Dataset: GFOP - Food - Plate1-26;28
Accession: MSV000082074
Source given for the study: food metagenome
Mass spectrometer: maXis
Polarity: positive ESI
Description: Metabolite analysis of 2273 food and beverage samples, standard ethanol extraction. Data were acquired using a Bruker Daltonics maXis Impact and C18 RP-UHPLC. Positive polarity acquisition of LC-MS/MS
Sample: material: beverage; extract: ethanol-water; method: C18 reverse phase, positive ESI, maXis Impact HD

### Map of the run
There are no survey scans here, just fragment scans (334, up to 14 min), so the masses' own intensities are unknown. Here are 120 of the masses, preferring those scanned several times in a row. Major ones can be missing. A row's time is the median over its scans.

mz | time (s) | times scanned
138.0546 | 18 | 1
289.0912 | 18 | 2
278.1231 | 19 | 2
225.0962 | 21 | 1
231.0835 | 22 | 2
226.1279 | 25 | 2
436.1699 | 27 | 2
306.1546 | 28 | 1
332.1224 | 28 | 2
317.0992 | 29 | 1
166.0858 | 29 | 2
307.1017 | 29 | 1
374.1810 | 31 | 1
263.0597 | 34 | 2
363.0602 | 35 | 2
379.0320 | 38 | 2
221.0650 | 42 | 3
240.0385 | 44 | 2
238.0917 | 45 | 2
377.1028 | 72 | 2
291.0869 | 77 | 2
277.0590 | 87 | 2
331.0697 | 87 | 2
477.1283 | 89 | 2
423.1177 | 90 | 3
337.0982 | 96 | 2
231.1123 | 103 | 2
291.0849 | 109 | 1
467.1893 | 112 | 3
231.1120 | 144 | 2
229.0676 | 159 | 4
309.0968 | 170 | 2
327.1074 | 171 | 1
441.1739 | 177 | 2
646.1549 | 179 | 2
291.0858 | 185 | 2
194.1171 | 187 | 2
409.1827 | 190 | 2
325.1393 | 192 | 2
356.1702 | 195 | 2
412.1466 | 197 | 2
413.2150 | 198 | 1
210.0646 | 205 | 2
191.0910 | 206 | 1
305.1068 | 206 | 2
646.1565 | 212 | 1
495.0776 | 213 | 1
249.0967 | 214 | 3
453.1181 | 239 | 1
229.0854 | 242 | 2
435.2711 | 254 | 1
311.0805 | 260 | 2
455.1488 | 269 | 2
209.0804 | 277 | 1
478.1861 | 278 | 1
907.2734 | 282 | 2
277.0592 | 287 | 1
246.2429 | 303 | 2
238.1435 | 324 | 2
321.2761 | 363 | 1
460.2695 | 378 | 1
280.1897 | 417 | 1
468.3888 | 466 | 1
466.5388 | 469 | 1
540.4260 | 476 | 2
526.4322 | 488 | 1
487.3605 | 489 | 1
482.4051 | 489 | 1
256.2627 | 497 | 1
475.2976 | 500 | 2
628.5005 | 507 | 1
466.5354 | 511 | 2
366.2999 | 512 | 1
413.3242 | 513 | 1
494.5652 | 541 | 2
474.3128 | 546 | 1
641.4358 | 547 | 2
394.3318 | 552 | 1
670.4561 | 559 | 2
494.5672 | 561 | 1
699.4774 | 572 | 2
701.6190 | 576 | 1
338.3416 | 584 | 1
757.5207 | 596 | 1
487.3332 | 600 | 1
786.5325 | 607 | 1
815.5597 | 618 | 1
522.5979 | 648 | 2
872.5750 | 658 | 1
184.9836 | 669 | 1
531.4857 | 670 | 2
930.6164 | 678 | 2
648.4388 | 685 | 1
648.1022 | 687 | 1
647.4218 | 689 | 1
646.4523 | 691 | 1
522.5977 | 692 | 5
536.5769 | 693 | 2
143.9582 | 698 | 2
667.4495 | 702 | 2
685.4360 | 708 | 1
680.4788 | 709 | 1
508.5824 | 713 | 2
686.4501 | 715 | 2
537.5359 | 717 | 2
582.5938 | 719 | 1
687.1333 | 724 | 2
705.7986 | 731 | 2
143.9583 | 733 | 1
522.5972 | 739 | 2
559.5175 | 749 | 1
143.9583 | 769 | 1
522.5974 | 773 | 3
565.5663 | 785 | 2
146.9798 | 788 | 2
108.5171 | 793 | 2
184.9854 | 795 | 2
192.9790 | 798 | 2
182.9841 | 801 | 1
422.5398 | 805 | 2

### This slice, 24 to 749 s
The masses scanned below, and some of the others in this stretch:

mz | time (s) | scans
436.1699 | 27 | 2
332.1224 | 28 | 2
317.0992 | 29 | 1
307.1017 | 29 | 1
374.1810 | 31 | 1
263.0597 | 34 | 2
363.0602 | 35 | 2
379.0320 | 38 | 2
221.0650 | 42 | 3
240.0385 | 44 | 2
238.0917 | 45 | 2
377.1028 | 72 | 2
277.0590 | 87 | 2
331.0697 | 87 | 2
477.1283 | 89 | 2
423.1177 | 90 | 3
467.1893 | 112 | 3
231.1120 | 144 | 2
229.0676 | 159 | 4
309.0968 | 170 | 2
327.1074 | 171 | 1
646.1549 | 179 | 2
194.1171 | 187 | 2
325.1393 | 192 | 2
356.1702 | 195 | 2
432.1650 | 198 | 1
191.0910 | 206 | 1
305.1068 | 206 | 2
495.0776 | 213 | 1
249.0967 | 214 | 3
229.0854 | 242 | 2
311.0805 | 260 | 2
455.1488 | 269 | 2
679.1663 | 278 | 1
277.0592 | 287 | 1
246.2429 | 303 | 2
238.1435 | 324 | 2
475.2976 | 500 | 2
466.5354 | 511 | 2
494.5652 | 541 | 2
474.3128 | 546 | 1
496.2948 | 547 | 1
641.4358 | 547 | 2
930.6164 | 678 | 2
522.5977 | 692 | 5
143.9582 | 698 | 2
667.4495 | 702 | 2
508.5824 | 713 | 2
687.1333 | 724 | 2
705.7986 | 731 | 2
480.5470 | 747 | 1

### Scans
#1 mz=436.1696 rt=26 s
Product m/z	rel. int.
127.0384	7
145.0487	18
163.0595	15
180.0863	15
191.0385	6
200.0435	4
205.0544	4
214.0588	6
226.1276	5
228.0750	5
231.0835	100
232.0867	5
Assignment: Ion formula probably C18H27N3NaO8+. This ion alone may not settle the call.
Fragment ions: 127.0384: C6H7O3+ | 145.0487: C6H9O4+ | 163.0595: C6H11O5+ | 180.0863: C6H14NO5+ | 214.0588: C9H9N3NaO2+ | 226.1276: C8H20NO6+ | 231.0835: C8H16NaO6+

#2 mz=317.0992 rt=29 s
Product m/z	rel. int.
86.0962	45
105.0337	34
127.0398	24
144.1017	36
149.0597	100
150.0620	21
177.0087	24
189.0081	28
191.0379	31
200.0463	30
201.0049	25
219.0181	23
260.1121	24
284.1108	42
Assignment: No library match. Formula: undetermined. Small ions: 144.1017 C7H14NO2+, 86.0962 C5H12N+. Often a marker: 86.0962 (leucine or isoleucine immonium); isomers are possible.

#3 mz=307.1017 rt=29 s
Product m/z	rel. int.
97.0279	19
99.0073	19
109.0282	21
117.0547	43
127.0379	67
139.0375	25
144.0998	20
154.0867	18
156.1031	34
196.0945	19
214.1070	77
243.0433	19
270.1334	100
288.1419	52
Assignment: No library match. Formula: undetermined. Precursor loses C6H12O6 to 127.0379. Small ions: 154.0867 C8H12NO2+, 117.0547 C5H9O3+, 99.0073 C4H3O3+.

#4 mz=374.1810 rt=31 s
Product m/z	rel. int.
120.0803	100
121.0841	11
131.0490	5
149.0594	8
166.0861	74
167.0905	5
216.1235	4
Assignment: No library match. Formula: undetermined. Small ions: 120.0803 C8H10N+. Often a marker: 120.0803 (phenylalanine immonium); isomers are possible.

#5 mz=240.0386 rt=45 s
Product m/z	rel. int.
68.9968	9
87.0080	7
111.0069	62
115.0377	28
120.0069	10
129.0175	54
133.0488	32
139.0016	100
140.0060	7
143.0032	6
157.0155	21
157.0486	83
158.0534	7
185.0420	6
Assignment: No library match. Formula: undetermined. Small ions: 111.0069 C5H3O3+, 87.0080 C3H3O3+.

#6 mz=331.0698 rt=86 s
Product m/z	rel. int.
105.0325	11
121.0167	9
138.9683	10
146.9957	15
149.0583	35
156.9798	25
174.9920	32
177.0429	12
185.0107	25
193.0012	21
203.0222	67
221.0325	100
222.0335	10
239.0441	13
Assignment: Likely calcium adduct ion: CaC12H19O8+.

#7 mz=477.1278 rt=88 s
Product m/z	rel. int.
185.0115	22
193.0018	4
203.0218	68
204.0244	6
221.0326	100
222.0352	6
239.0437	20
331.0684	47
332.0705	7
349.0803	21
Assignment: Likely metal adduct ion.

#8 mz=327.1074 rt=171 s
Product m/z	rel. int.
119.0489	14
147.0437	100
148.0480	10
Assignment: Likely Coumaroyl Hexoside, O=C(C=Cc1ccc(O)cc1)OC1OC(CO)C(O)C(O)C1O or a close isomer (C15H18O8, [M+H]+). Class: Cinnamic acids and derivatives.
Fragment ions: 119.0489: C8H7O+ | 147.0437: C9H7O2+
Structure candidates for C15H18O8 [M+H]+, most likely first: Coumaroyl Hexoside, O=C(C=Cc1ccc(O)cc1)OC1OC(CO)C(O)C(O)C1O 16% | O=C(O)C=Cc1ccc(OC2OC(CO)C(O)C(O)C2O)cc1 7% | O=C(C=Cc1ccccc1O)OC1OC(CO)C(O)C(O)C1O 4% | O=C(C=Cc1ccc(O)cc1)OCC1OC(O)C(O)C(O)C1O 3% | O=c1ccc2c(o1)CC(OC1OC(CO)C(O)C(O)C1O)C=C2 3% | not listed 67%

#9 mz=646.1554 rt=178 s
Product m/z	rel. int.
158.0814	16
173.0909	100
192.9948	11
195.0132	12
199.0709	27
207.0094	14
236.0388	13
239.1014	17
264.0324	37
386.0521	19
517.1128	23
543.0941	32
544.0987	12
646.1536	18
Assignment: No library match. Formula: undetermined. Precursor loses C5H7NO3 to 517.1128. Small ions: 173.0909 C7H13N2O3+, 158.0814 C7H12NO3+.

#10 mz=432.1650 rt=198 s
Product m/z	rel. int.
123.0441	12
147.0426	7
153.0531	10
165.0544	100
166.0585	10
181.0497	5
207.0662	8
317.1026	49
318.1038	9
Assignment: Ion formula probably C22H26NO8+.
Fragment ions: 123.0441: C7H7O2+ | 147.0426: C9H7O2+ | 153.0531: C8H9O3+ | 165.0544: C9H9O3+ | 181.0497: C9H9O4+ | 317.1026: C17H17O6+

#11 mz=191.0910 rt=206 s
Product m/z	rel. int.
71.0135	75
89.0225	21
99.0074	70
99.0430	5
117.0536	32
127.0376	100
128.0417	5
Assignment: Likely CCOC(=O)CC(O)C(=O)OCC (C8H14O5, [M+H]+). Class: Hydroxy acids and derivatives.
Fragment ions: 71.0135: C3H3O2+ | 89.0225: C3H5O3+ | 99.0074: C4H3O3+ | 99.0430: C5H7O2+ | 117.0536: C5H9O3+ | 127.0376: C6H7O3+
Structure candidates for C8H14O5 [M+H]+, most likely first: CCOC(=O)CC(O)C(=O)OCC 82% | not listed 18%

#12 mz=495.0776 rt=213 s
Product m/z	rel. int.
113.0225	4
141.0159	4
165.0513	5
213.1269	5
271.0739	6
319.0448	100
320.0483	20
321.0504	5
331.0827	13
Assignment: Tentatively Myricetin 3-glucuronide, O=C(O)C1OC(Oc2c(-c3cc(O)c(O)c(O)c3)oc3cc(O)cc(O)c3c2=O)C(O)C(O)C1O or a related isomer (C21H18O14, [M+H]+). Class: Flavonoids.
Fragment ions: 113.0225: C5H5O3+ | 271.0739: C19H11O2+ | 319.0448: C15H11O8+
Structure candidates for C21H18O14 [M+H]+, most likely first: Myricetin 3-glucuronide, O=C(O)C1OC(Oc2c(-c3cc(O)c(O)c(O)c3)oc3cc(O)cc(O)c3c2=O)C(O)C(O)C1O 13% | not listed 87%

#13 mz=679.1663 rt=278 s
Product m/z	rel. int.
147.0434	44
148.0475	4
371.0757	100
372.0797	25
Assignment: Tentatively 3,4,5-tricaffeoylquinic acid, O=C(C=Cc1ccc(O)c(O)c1)OC1CC(O)(C(=O)O)CC(OC(=O)C=Cc2ccc(O)c(O)c2)C1OC(=O)C=Cc1ccc(O)c(O)c1 or a related isomer (C34H30O15, [M+H]+). This ion alone may not settle the call.
Fragment ions: 147.0434: C9H7O2+ | 371.0757: C19H15O8+

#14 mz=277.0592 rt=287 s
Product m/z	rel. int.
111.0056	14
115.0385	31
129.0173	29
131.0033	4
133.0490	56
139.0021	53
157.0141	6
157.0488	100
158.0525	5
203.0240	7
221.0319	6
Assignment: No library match. Candidate ion formulas, none certain: C8H13N4O5S+, score 0.17. Small ions: 115.0385 C5H7O3+.

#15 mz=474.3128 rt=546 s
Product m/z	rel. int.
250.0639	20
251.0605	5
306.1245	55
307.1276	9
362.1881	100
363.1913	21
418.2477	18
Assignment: Ion formula probably C28H45NO3P+. Class: Benzene and substituted derivatives.
Fragment ions: 306.1245: C16H21NO3P+ | 362.1881: C20H29NO3P+ | 418.2477: C24H37NO3P+
Structure candidates for C28H44NO3P [M+H]+, most likely first: CC(C)(C)c1ccc(OP(N)(=O)Oc2ccc(C(C)(C)C)cc2C(C)(C)C)c(C(C)(C)C)c1 (in silico) 18% | not listed 82%

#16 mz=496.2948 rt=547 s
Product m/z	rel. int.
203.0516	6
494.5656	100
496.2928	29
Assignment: Ion formula probably C28H44NNaO3P+. This ion alone may not settle the call. Much of the strong signal is not assigned to this ion.

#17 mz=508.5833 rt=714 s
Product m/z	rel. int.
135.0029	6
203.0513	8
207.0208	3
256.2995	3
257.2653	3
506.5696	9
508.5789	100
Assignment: Ion formula probably C35H74N+. This scan alone may not settle the call.

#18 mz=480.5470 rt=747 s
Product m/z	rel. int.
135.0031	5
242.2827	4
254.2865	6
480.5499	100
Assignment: Ion formula probably C33H70N+. This scan alone may not settle the call.

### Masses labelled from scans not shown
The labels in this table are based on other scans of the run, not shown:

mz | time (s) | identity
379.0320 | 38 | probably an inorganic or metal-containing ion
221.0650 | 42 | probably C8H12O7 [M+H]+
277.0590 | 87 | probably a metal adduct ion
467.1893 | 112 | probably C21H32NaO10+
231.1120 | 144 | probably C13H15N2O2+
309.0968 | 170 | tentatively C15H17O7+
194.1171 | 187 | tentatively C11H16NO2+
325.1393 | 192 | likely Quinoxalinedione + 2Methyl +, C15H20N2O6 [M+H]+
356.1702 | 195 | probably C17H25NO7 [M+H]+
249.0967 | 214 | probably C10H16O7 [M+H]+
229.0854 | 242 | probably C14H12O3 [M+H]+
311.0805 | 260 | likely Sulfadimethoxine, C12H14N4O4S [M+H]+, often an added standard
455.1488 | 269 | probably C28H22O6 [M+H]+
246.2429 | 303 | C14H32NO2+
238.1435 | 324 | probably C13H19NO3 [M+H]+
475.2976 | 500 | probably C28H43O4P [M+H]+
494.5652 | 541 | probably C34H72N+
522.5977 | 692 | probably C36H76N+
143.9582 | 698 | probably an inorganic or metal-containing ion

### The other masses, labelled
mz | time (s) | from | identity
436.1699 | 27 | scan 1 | tentatively C18H27N3NaO8+
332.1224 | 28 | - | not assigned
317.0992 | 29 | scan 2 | not assigned
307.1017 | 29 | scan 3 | not assigned
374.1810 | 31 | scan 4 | not assigned
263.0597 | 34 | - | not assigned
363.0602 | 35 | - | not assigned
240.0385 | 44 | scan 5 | not assigned
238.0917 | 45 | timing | probably [M+NH4]+ of the molecule that gives 221.0650 (C8H12O7)
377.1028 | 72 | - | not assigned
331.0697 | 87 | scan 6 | probably a calcium adduct ion
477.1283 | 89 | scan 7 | probably a metal adduct ion
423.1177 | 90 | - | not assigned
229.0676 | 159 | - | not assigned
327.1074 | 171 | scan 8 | likely Coumaroyl Hexoside or an isomer, C15H18O8 [M+H]+
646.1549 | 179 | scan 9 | not assigned
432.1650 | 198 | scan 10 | tentatively C22H26NO8+
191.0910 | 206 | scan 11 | likely CCOC(=O)CC(O)C(=O)OCC, C8H14O5 [M+H]+
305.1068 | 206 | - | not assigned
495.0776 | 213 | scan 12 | tentatively Myricetin 3-glucuronide or an isomer, C21H18O14 [M+H]+
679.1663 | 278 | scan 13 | tentatively 3,4,5-tricaffeoylquinic acid or an isomer, C34H30O15 [M+H]+
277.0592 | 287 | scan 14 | not assigned
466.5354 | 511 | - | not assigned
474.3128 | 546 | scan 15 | tentatively C28H45NO3P+
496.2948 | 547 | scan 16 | tentatively C28H44NNaO3P+ (the spectrum may be mixed)
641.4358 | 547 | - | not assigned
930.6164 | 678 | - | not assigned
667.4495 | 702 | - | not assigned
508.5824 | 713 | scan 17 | tentatively C35H74N+
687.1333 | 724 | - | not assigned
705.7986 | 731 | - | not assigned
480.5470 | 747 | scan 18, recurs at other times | tentatively C33H70N+ (perhaps background, or a peak's tail)

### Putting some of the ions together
- At 42 s, 2 masses probably come from one molecule, C8H12O7: 221.0650 [M+H]+ and 238.0917 [M+NH4]+.